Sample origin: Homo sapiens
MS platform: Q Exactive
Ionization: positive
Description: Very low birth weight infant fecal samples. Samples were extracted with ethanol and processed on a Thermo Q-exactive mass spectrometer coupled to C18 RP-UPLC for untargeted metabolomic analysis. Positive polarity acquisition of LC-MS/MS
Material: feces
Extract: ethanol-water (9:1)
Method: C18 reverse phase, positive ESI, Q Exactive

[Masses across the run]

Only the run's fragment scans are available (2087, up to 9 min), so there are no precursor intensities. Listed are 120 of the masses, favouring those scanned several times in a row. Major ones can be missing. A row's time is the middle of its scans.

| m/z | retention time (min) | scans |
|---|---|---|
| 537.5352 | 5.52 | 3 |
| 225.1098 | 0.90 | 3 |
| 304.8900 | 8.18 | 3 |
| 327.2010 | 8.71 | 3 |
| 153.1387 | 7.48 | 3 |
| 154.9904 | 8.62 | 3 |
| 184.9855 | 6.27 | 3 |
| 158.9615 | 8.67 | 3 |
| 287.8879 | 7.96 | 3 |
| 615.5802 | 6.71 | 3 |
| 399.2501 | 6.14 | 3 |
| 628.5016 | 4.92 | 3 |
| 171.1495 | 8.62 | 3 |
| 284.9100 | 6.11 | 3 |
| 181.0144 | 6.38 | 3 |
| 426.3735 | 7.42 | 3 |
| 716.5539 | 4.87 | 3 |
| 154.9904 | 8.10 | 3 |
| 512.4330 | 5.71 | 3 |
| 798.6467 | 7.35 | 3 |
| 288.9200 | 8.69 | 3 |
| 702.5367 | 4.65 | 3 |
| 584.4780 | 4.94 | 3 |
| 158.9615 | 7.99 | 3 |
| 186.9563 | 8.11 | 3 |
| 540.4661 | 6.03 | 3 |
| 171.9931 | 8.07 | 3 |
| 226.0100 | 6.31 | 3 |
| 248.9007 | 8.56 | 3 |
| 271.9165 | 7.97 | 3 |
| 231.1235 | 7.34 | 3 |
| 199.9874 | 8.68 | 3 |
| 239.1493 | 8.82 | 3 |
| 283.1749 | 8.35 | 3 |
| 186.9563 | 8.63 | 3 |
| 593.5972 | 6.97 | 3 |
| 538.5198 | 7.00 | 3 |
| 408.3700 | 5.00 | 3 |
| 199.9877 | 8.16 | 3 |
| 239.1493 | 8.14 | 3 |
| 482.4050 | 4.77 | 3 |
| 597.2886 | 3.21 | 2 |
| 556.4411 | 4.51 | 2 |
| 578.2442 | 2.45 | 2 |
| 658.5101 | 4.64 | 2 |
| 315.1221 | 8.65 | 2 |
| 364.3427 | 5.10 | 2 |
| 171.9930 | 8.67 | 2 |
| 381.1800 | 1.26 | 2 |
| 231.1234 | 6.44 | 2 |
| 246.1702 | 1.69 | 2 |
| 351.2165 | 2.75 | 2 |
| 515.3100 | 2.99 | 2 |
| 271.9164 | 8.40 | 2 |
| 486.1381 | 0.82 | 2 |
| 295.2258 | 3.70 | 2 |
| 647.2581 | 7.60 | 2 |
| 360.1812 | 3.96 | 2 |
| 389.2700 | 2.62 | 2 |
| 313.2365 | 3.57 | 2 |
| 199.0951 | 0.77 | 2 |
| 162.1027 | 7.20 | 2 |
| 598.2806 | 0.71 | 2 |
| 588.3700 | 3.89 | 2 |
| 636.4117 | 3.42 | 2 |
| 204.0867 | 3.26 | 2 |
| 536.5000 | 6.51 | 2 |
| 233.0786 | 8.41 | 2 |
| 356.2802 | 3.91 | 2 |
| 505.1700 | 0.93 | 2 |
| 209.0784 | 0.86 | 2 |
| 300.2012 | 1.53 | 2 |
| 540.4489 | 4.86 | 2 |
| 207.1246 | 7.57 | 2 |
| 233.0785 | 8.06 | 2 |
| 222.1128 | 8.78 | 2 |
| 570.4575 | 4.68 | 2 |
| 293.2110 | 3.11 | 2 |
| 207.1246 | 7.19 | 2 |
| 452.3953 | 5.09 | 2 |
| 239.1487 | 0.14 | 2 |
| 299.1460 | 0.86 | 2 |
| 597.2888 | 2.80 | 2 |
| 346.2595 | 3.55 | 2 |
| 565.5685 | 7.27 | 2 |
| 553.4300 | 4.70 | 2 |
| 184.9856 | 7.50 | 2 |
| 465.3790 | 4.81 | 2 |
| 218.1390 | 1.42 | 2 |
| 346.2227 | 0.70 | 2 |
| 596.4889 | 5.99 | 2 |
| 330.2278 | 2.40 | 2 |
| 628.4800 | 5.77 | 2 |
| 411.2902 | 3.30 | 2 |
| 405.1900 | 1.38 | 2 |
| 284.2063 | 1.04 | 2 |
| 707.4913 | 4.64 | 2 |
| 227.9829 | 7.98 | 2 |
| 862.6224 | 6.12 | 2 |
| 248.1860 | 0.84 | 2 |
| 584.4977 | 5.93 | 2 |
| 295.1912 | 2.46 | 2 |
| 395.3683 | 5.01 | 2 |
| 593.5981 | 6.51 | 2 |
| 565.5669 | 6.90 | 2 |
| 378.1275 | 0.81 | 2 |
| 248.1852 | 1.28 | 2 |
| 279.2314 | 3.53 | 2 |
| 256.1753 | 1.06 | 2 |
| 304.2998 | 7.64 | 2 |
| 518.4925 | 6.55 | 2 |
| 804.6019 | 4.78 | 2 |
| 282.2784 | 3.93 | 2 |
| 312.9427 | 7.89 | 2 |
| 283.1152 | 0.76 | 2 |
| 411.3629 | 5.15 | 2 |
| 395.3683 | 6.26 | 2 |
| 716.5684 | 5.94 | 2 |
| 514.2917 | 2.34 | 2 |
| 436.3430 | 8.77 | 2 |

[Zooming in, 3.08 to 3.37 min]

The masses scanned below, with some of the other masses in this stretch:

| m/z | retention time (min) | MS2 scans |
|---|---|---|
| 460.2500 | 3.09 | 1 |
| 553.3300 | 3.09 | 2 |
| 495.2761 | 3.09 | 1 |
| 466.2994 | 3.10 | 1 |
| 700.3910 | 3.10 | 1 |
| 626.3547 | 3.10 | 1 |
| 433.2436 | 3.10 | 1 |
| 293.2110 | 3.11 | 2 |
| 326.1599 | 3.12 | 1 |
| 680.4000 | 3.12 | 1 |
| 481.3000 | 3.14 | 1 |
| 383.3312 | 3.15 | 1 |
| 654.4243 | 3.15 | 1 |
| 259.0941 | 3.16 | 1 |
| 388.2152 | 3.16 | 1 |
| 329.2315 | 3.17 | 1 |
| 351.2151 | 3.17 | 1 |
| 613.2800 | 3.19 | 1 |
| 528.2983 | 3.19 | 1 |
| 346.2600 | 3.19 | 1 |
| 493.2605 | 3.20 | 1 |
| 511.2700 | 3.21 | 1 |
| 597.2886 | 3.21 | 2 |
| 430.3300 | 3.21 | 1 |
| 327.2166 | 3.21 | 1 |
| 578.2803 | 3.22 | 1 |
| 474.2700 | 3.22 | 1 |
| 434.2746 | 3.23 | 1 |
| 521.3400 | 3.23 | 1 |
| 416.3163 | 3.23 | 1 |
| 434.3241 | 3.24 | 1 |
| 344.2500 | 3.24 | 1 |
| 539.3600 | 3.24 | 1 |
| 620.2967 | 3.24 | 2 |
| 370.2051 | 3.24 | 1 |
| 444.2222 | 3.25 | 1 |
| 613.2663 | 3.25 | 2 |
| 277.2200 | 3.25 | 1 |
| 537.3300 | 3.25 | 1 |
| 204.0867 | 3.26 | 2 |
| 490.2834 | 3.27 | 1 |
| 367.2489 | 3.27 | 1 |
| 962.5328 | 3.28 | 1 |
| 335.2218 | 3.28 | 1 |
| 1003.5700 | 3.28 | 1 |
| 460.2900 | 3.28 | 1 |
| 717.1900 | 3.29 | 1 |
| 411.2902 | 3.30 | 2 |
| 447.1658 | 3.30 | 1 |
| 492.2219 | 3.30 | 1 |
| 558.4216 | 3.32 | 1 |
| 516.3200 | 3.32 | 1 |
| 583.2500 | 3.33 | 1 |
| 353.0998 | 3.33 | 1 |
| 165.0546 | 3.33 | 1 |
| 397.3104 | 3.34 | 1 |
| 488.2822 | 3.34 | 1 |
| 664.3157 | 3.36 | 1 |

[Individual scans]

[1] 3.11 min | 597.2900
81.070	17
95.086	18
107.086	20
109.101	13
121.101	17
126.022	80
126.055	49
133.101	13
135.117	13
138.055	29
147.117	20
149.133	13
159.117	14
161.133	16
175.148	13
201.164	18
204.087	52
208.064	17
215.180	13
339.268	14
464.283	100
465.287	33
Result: Low-mass fragments fit 161.133 C12H17+, 159.117 C12H15+, 149.133 C11H17+, 147.117 C11H15+, 135.117 C10H15+, 133.101 C10H13+, 109.101 C8H13+, 107.086 C8H11+, 95.086 C7H11+, 81.070 C6H9+.

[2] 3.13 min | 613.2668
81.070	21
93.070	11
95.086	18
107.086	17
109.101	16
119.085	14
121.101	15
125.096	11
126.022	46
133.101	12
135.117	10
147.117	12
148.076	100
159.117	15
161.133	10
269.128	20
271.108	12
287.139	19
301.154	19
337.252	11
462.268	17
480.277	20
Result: Low-mass fragments fit 161.133 C12H17+, 159.117 C12H15+, 147.117 C11H15+, 135.117 C10H15+, 133.101 C10H13+, 119.085 C9H11+, 109.101 C8H13+, 107.086 C8H11+, 95.086 C7H11+, 93.070 C7H9+, 81.070 C6H9+.

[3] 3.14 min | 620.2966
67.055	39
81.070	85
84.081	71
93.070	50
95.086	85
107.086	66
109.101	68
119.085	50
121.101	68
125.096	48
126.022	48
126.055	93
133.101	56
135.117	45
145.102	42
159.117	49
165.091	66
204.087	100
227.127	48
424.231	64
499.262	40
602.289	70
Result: Tentative formulas, best first: C32H47NO9P+ 0.83; C34H42N3O8+ 0.15. Top candidate: [M+H]+ of C32H46NO9P. If C32H47NO9P+: fragment formulas: 602.289 C32H45NO8P+, 499.262 C29H40O5P+, 227.127 C12H19O4+, 204.087 C8H14NO5+, 165.091 C10H13O2+, 159.117 C12H15+, 145.102 C11H13+, 135.117 C10H15+, 133.101 C10H13+, 126.055 C6H8NO2+, 125.096 C8H13O+, 119.085 C9H11+, 109.101 C8H13+, 107.086 C8H11+, 95.086 C7H11+, 93.070 C7H9+, 84.081 C5H10N+, 81.070 C6H9+, 67.055 C5H7+.

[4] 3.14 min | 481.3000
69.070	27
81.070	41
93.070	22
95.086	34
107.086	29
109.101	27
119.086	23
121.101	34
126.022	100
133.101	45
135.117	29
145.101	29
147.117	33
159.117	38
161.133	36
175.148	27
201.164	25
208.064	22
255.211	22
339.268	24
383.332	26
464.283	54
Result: Low-mass fragments fit 161.133 C12H17+, 159.117 C12H15+, 147.117 C11H15+, 145.101 C11H13+, 135.117 C10H15+, 133.101 C10H13+, 119.086 C9H11+, 109.101 C8H13+, 107.086 C8H11+, 95.086 C7H11+, 93.070 C7H9+, 81.070 C6H9+, 69.070 C5H9+.

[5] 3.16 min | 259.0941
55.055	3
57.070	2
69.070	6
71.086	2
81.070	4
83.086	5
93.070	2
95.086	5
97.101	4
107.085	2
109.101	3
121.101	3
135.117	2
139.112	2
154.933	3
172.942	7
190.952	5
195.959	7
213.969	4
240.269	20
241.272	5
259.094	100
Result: Likely formula C13H16O4 ([M+Na]+, ion C13H16NaO4+).

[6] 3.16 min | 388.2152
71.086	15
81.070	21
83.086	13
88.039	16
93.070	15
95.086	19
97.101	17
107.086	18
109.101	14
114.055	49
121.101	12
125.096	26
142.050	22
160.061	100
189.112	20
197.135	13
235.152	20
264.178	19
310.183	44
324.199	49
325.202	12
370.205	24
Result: Ion formula probably C19H34NO5S+. Another ion of the same compound would help confirm this. Estimated probability 0.59.
Peaks: m/z 370.205 C19H32NO4S+ loss of H2O; m/z 324.199 C18H30NO2S+ loss of CH2O2 + H2O; m/z 310.183 C17H28NO2S+ loss of C2H6O3; m/z 264.178 C16H26NS+ loss of C3H8O5; m/z 235.152 C15H23S+ loss of C4H11NO5; m/z 197.135 C12H21S+ loss of C7H13NO5; m/z 189.112 C9H17O4+ loss of C10H17NOS; m/z 160.061 C6H10NO4+; m/z 142.050 C6H8NO3+; m/z 125.096 C8H13O+; m/z 114.055 C5H8NO2+; m/z 109.101 C8H13+; m/z 107.086 C8H11+; m/z 97.101 C7H13+; m/z 95.086 C7H11+; m/z 93.070 C7H9+; m/z 88.039 C3H6NO2+; m/z 83.086 C6H11+; m/z 81.070 C6H9+; m/z 71.086 C5H11+

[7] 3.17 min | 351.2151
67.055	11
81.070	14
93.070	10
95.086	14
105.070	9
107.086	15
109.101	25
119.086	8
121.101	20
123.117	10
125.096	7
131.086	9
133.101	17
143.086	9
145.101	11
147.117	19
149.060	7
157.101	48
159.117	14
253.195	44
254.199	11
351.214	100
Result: Ion formula probably C20H31O5+. A better scan would help confirm this. Estimated probability 0.86.
Peaks: m/z 351.214 C20H31O5+ precursor; m/z 253.195 C19H25+; m/z 159.117 C12H15+ loss of C8H16O5; m/z 157.101 C12H13+ loss of C8H18O5; m/z 149.060 C9H9O2+; m/z 147.117 C11H15+; m/z 145.101 C11H13+; m/z 143.086 C11H11+; m/z 133.101 C10H13+; m/z 131.086 C10H11+; m/z 125.096 C8H13O+; m/z 123.117 C9H15+; m/z 119.086 C9H11+; m/z 109.101 C8H13+; m/z 107.086 C8H11+; m/z 105.070 C8H9+; m/z 95.086 C7H11+; m/z 93.070 C7H9+; m/z 81.070 C6H9+; m/z 67.055 C5H7+

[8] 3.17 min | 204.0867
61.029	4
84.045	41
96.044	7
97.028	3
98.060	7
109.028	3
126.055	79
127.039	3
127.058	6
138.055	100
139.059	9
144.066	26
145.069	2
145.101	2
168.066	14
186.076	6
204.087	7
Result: Composition C8H14NO5+; not identified further. Estimated probability 1.00. Likely class: Organooxygen compounds. Possibly formed in the source.
Peaks: m/z 204.087 C8H14NO5+ precursor; m/z 186.076 C8H12NO4+ loss of H2O; m/z 168.066 C8H10NO3+ loss of 2 H2O; m/z 144.066 C6H10NO3+ loss of C2H4O2; m/z 138.055 C7H8NO2+; m/z 126.055 C6H8NO2+ loss of C2H6O3; m/z 98.060 C5H8NO+ loss of C3H6O4; m/z 96.044 C5H6NO+ loss of C3H8O4; m/z 84.045 C4H6NO+ loss of C4H8O4; m/z 61.029 C2H5O2+ loss of C6H9NO3

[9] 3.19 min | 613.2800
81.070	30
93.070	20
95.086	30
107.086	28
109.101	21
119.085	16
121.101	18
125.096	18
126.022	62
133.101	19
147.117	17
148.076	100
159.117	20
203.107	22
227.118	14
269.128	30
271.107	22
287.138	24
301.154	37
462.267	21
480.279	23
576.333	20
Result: Low-mass fragments fit 159.117 C12H15+, 147.117 C11H15+, 133.101 C10H13+, 125.096 C8H13O+, 119.085 C9H11+, 109.101 C8H13+, 107.086 C8H11+, 95.086 C7H11+, 93.070 C7H9+, 81.070 C6H9+.

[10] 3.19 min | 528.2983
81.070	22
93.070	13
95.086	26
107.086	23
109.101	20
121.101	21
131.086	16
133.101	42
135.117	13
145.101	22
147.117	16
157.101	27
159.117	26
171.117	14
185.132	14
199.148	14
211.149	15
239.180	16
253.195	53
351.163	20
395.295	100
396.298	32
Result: Ion formula probably C27H46NO7S+. Another ion of the same compound would help confirm this. Estimated probability 0.69.
Peaks: m/z 351.163 C19H27O4S+ loss of C8H19NO3; m/z 253.195 C19H25+; m/z 239.180 C18H23+; m/z 211.149 C16H19+; m/z 199.148 C15H19+; m/z 185.132 C14H17+; m/z 171.117 C13H15+; m/z 159.117 C12H15+; m/z 157.101 C12H13+; m/z 147.117 C11H15+; m/z 145.101 C11H13+; m/z 135.117 C10H15+; m/z 133.101 C10H13+; m/z 131.086 C10H11+; m/z 109.101 C8H13+; m/z 107.086 C8H11+; m/z 95.086 C7H11+; m/z 93.070 C7H9+; m/z 81.070 C6H9+

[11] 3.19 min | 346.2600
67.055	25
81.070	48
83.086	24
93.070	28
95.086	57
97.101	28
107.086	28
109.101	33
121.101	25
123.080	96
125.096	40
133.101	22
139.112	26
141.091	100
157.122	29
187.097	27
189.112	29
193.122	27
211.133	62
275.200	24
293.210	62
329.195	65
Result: Likely formula C18H32O5 ([M+NH4]+, ion C18H36NO5+). Estimated probability 0.99.
Peaks: m/z 293.210 C18H29O3+ loss of 2 H2O + NH3; m/z 275.200 C18H27O2+; m/z 189.112 C9H17O4+ loss of C9H19NO; m/z 187.097 C9H15O4+ loss of C9H21NO; m/z 157.122 C9H17O2+ loss of C9H19NO3; m/z 141.091 C8H13O2+; m/z 139.112 C9H15O+; m/z 133.101 C10H13+; m/z 125.096 C8H13O+; m/z 123.080 C8H11O+; m/z 109.101 C8H13+; m/z 107.086 C8H11+; m/z 97.101 C7H13+; m/z 95.086 C7H11+; m/z 93.070 C7H9+; m/z 83.086 C6H11+; m/z 81.070 C6H9+; m/z 67.055 C5H7+

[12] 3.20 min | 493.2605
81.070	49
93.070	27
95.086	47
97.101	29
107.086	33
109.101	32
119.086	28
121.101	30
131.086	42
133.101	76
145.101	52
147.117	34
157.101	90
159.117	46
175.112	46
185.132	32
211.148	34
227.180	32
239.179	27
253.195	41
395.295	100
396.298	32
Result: Ion formula probably C27H41O6S+. Another ion of the same compound would help confirm this. Estimated probability 0.63.
Peaks: m/z 395.295 C27H39O2+ loss of H2O4S; m/z 253.195 C19H25+; m/z 239.179 C18H23+; m/z 227.180 C17H23+; m/z 211.148 C16H19+; m/z 185.132 C14H17+; m/z 175.112 C12H15O+; m/z 159.117 C12H15+; m/z 157.101 C12H13+; m/z 147.117 C11H15+; m/z 145.101 C11H13+; m/z 133.101 C10H13+; m/z 131.086 C10H11+; m/z 119.086 C9H11+; m/z 109.101 C8H13+; m/z 107.086 C8H11+; m/z 97.101 C7H13+; m/z 95.086 C7H11+; m/z 93.070 C7H9+; m/z 81.070 C6H9+

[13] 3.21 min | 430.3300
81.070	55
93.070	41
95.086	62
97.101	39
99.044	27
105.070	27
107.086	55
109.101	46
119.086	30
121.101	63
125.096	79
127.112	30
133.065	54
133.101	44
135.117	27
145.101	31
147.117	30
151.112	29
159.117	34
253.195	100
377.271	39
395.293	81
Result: Neutral losses: H2O + NH3 to 395.293. Tentative formulas, best first: C27H44NO3+ 0.64. If C27H44NO3+: assigned product ions: 395.293 C27H39O2+, 253.195 C19H25+, 159.117 C12H15+, 151.112 C10H15O+, 147.117 C11H15+, 145.101 C11H13+, 135.117 C10H15+, 133.101 C10H13+, 133.065 C9H9O+, 127.112 C8H15O+, 125.096 C8H13O+, 119.086 C9H11+, 109.101 C8H13+, 107.086 C8H11+, 105.070 C8H9+, 99.044 C5H7O2+, 97.101 C7H13+, 95.086 C7H11+, 93.070 C7H9+, 81.070 C6H9+.

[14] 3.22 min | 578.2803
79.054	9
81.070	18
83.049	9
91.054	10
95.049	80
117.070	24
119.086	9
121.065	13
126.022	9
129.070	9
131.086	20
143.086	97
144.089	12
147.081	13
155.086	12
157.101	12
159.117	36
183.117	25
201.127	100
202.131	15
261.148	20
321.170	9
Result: Likely formula C26H40O13 ([M+NH4]+, ion C26H44NO13+). Estimated probability 0.88.
Peaks: m/z 321.170 C18H25O5+; m/z 261.148 C16H21O3+; m/z 201.127 C14H17O+; m/z 183.117 C14H15+; m/z 159.117 C12H15+; m/z 157.101 C12H13+; m/z 155.086 C12H11+; m/z 147.081 C10H11O+; m/z 143.086 C11H11+; m/z 131.086 C10H11+; m/z 129.070 C10H9+; m/z 121.065 C8H9O+; m/z 119.086 C9H11+; m/z 117.070 C9H9+; m/z 95.049 C6H7O+; m/z 91.054 C7H7+; m/z 83.049 C5H7O+; m/z 81.070 C6H9+; m/z 79.054 C6H7+

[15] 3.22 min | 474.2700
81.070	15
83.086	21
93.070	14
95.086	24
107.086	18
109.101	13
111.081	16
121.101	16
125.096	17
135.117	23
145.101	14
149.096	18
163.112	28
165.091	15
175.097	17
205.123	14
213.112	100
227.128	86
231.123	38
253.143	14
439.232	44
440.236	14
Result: Neutral losses: H2O + NH3 to 439.232. Tentative formulas, best first: C23H40NO9+ 0.60. Top candidate: [M+NH4]+ of C23H36O9. If C23H40NO9+: peaks explained: 439.232 C23H35O8+, 253.143 C14H21O4+, 231.123 C11H19O5+, 227.128 C12H19O4+, 213.112 C11H17O4+, 205.123 C13H17O2+, 175.097 C8H15O4+, 165.091 C10H13O2+, 163.112 C11H15O+, 149.096 C10H13O+, 145.101 C11H13+, 135.117 C10H15+, 125.096 C8H13O+, 111.081 C7H11O+, 109.101 C8H13+, 107.086 C8H11+, 95.086 C7H11+, 93.070 C7H9+, 83.086 C6H11+, 81.070 C6H9+.

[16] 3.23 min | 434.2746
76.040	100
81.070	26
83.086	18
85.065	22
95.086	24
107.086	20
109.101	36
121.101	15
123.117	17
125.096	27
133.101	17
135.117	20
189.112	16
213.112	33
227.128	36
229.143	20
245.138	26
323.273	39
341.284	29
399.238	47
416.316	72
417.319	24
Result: Neutral losses: H2O + NH3 to 399.238. Low-mass fragments fit 135.117 C10H15+, 133.101 C10H13+, 123.117 C9H15+, 109.101 C8H13+, 107.086 C8H11+, 95.086 C7H11+, 83.086 C6H11+, 81.070 C6H9+, 76.040 C2H6NO2+.

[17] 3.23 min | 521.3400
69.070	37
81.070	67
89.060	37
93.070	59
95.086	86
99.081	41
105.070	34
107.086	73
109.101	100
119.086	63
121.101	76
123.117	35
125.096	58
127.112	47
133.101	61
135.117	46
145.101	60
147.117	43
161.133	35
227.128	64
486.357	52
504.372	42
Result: Low-mass fragments fit 161.133 C12H17+, 147.117 C11H15+, 145.101 C11H13+, 135.117 C10H15+, 133.101 C10H13+, 123.117 C9H15+, 119.086 C9H11+, 109.101 C8H13+, 107.086 C8H11+, 105.070 C8H9+, 95.086 C7H11+, 93.070 C7H9+, 89.060 C4H9O2+, 81.070 C6H9+, 69.070 C5H9+. Often a marker: 89.060 (polyethylene glycol unit); isomers are possible. Tentative formulas, best first: C29H49N2O4S+ 0.18.

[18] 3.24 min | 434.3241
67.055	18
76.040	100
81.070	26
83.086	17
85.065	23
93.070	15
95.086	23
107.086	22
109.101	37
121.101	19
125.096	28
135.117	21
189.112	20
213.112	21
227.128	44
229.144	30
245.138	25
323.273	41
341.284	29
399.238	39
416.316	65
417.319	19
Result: [M+H]+ of C26H43NO4. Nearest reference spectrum Glycolithocholic acid, CC(CCC(=O)NCC(=O)O)C1CCC2C3CCC4CC(O)CCC4(C)C3CCC12C; the fit is partial, so an isomer is as likely. Compound class: Steroids and steroid derivatives.
Peaks: m/z 416.316 C26H42NO3+ loss of H2O; m/z 341.284 C24H37O+ loss of C2H7NO3; m/z 323.273 C24H35+; m/z 135.117 C10H15+; m/z 109.101 C8H13+; m/z 107.086 C8H11+; m/z 95.086 C7H11+; m/z 93.070 C7H9+; m/z 85.065 C5H9O+; m/z 83.086 C6H11+; m/z 81.070 C6H9+; m/z 76.040 C2H6NO2+; m/z 67.055 C5H7+

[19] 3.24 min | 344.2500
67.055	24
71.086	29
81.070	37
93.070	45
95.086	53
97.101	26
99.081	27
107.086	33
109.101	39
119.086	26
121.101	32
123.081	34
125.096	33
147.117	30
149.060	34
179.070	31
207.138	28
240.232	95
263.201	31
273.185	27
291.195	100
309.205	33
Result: Low-mass fragments fit 119.086 C9H11+, 109.101 C8H13+, 107.086 C8H11+, 97.101 C7H13+, 95.086 C7H11+, 93.070 C7H9+, 81.070 C6H9+, 71.086 C5H11+, 67.055 C5H7+.

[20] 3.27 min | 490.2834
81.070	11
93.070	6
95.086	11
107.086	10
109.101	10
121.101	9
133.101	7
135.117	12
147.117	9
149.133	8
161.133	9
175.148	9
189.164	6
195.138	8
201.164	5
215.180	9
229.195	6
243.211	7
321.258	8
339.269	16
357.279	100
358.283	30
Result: Composition C24H44NO7S+; not identified further.

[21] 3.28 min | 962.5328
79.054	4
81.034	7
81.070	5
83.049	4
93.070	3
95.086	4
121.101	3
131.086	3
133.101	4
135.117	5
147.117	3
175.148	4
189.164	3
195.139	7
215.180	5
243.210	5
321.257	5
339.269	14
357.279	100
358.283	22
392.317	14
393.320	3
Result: [2M+NH4]+ of C24H40O7S; probably CC(CCC(=O)O)C1CCC2C3CCC4CC(OS(=O)(=O)O)CCC4(C)C3CC(O)C12C or a near isomer. Estimated probability 0.76. Likely class: Steroids and steroid derivatives. Another ion of the same compound would help confirm this.
Peaks: m/z 392.317 C24H42NO3+; m/z 357.279 C24H37O2+; m/z 339.269 C24H35O+; m/z 321.257 C24H33+; m/z 243.210 C18H27+; m/z 215.180 C16H23+; m/z 195.139 C12H19O2+; m/z 135.117 C10H15+; m/z 133.101 C10H13+; m/z 95.086 C7H11+; m/z 83.049 C5H7O+; m/z 81.070 C6H9+; m/z 81.034 C5H5O+; m/z 79.054 C6H7+

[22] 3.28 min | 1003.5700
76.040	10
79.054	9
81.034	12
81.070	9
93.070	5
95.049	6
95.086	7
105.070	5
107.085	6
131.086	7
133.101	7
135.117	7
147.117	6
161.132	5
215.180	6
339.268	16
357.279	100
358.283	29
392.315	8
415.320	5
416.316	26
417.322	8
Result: Low-mass fragments fit 161.132 C12H17+, 147.117 C11H15+, 135.117 C10H15+, 133.101 C10H13+, 131.086 C10H11+, 107.085 C8H11+, 105.070 C8H9+, 95.086 C7H11+, 93.070 C7H9+, 81.070 C6H9+, 81.034 C5H5O+, 79.054 C6H7+, 76.040 C2H6NO2+.

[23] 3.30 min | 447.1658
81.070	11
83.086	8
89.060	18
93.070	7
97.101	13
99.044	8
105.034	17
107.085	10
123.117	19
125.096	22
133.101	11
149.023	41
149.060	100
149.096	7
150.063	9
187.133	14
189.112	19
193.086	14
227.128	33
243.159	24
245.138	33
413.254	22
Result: Composition C23H27O9+; not identified further. Another ion of the same compound would help confirm this. Estimated probability 0.94.
Peaks: m/z 245.138 C12H21O5+; m/z 227.128 C12H19O4+; m/z 193.086 C11H13O3+; m/z 189.112 C9H17O4+; m/z 187.133 C10H19O3+; m/z 149.096 C10H13O+; m/z 149.060 C9H9O2+; m/z 149.023 C8H5O3+; m/z 133.101 C10H13+; m/z 125.096 C8H13O+; m/z 123.117 C9H15+; m/z 107.085 C8H11+; m/z 105.034 C7H5O+; m/z 99.044 C5H7O2+; m/z 97.101 C7H13+; m/z 93.070 C7H9+; m/z 89.060 C4H9O2+; m/z 83.086 C6H11+; m/z 81.070 C6H9+

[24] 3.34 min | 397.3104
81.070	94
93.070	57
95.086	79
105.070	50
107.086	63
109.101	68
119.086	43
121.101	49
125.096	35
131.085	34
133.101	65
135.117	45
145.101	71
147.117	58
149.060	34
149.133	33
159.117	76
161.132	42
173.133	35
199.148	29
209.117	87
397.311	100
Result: Composition C27H41O2+; not identified further. Estimated probability 1.00. Likely class: Steroids and steroid derivatives.
Peaks: m/z 397.311 C27H41O2+ precursor; m/z 199.148 C15H19+ loss of C12H22O2; m/z 173.133 C13H17+; m/z 161.132 C12H17+; m/z 159.117 C12H15+; m/z 149.133 C11H17+; m/z 149.060 C9H9O2+; m/z 147.117 C11H15+; m/z 145.101 C11H13+; m/z 135.117 C10H15+; m/z 133.101 C10H13+; m/z 131.085 C10H11+; m/z 125.096 C8H13O+; m/z 119.086 C9H11+; m/z 109.101 C8H13+; m/z 107.086 C8H11+; m/z 105.070 C8H9+; m/z 95.086 C7H11+; m/z 93.070 C7H9+; m/z 81.070 C6H9+
Ranked candidates: 3beta,7alpha-Dihydroxy-5-cholestenoate, CC(CCCC(C)C1CCC2C3C(O)C=C4CC(O)CCC4(C)C3CCC12C)C(=O)O as [M+H-2H2O]+, p=0.22; CC(CCCC(C)C1CCC2C3C=CC4=CC(O)CCC4(C)C3CCC12C)C(=O)O as [M+H-H2O]+, p=0.04; 3beta,4beta-dihydroxycholest-5-en-26-oate, CC(CCCC(C)C1CCC2C3CC=C4C(O)C(O)CCC4(C)C3CCC12C)C(=O)O as [M+H-2H2O]+, p=0.04; something else, p=0.70

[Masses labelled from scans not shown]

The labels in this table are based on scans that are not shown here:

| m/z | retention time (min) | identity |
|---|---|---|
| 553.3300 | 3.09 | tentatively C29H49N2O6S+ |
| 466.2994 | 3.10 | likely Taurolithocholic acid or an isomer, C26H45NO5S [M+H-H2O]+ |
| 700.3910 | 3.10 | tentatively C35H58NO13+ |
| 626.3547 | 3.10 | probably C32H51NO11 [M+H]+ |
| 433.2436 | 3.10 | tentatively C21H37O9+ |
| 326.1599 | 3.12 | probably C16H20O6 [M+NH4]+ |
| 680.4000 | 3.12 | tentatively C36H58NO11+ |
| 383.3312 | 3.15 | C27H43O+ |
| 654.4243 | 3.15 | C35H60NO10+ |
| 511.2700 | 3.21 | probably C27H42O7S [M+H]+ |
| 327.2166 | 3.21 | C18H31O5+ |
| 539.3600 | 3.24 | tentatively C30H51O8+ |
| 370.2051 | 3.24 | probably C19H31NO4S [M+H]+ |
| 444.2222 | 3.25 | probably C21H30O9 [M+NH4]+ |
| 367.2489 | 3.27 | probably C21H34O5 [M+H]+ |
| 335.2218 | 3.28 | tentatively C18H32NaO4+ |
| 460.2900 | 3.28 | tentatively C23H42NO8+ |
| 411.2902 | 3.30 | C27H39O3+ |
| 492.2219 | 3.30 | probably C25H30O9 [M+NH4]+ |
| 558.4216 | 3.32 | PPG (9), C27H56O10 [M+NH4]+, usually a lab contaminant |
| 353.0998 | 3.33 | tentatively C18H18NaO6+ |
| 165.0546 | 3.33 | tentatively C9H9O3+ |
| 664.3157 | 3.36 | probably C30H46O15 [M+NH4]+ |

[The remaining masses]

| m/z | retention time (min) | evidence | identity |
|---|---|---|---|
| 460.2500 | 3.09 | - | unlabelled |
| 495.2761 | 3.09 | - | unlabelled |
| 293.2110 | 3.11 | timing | probably [M+H-2H2O]+ of the molecule that gives 346.2600 (C18H32O5) |
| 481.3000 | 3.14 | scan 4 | unlabelled |
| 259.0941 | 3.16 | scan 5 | probably C13H16O4 [M+Na]+ |
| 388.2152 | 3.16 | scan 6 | tentatively C19H34NO5S+ |
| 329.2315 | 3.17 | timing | probably [M+H]+ of the molecule that gives 346.2600 (C18H32O5) |
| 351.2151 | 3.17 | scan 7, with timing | tentatively C20H31O5+, though it may just be [M+Na]+ of the molecule that gives 346.2600 (C18H32O5) |
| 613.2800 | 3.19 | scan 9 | unlabelled |
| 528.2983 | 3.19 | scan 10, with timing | probably [M+NH4]+ of the molecule that gives 511.2700 (C27H42O7S) |
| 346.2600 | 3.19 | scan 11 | probably C18H32O5 [M+NH4]+ |
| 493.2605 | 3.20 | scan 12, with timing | probably [M+H-H2O]+ of the molecule that gives 511.2700 (C27H42O7S) |
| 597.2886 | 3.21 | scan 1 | unlabelled |
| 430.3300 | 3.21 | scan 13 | unlabelled |
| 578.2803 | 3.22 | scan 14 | probably C26H40O13 [M+NH4]+ |
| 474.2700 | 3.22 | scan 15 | unlabelled |
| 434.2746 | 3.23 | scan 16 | unlabelled |
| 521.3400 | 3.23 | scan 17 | unlabelled |
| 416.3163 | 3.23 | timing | probably [M+H-H2O]+ of the molecule that gives 434.3241 (tentatively Glycolithocholic acid or an isomer) |
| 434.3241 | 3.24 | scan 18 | tentatively Glycolithocholic acid or an isomer, C26H43NO4 [M+H]+ |
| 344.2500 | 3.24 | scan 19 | unlabelled |
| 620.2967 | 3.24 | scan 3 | unlabelled |
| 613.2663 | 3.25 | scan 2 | unlabelled |
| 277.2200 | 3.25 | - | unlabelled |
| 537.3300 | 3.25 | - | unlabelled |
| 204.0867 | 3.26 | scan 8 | C8H14NO5+ |
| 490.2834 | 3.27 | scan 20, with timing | probably [M+NH4]+ of the molecule that gives 962.5328 (C24H40O7S) |
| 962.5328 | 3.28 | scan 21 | likely CC(CCC(=O)O)C1CCC2C3CCC4CC(OS(=O)(=O)O)CCC4(C)C3CC(O)C12C or an isomer, C24H40O7S [2M+NH4]+ |
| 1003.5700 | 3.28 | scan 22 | unlabelled |
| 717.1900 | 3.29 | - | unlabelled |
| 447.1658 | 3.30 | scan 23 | probably C23H27O9+ |
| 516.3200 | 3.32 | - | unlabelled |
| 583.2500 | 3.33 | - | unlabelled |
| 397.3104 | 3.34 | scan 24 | C27H41O2+ |
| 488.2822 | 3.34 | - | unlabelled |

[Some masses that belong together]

- At 3.19 min, 3 masses probably come from one molecule, C18H32O5: 346.2600 [M+NH4]+, 329.2315 [M+H]+ and 293.2110 [M+H-2H2O]+.
- At 3.21 min, 3 masses probably come from one molecule, C27H42O7S: 511.2700 [M+H]+, 528.2983 [M+NH4]+ and 493.2605 [M+H-H2O]+.
- At 3.24 min, 2 masses probably come from one molecule, tentatively Glycolithocholic acid or an isomer (C26H43NO4): 434.3241 [M+H]+ and 416.3163 [M+H-H2O]+.
- At 3.28 min, 2 masses probably come from one molecule, likely CC(CCC(=O)O)C1CCC2C3CCC4CC(OS(=O)(=O)O)CCC4(C)C3CC(O)C12C or an isomer (C24H40O7S): 962.5328 [2M+NH4]+ and 490.2834 [M+NH4]+.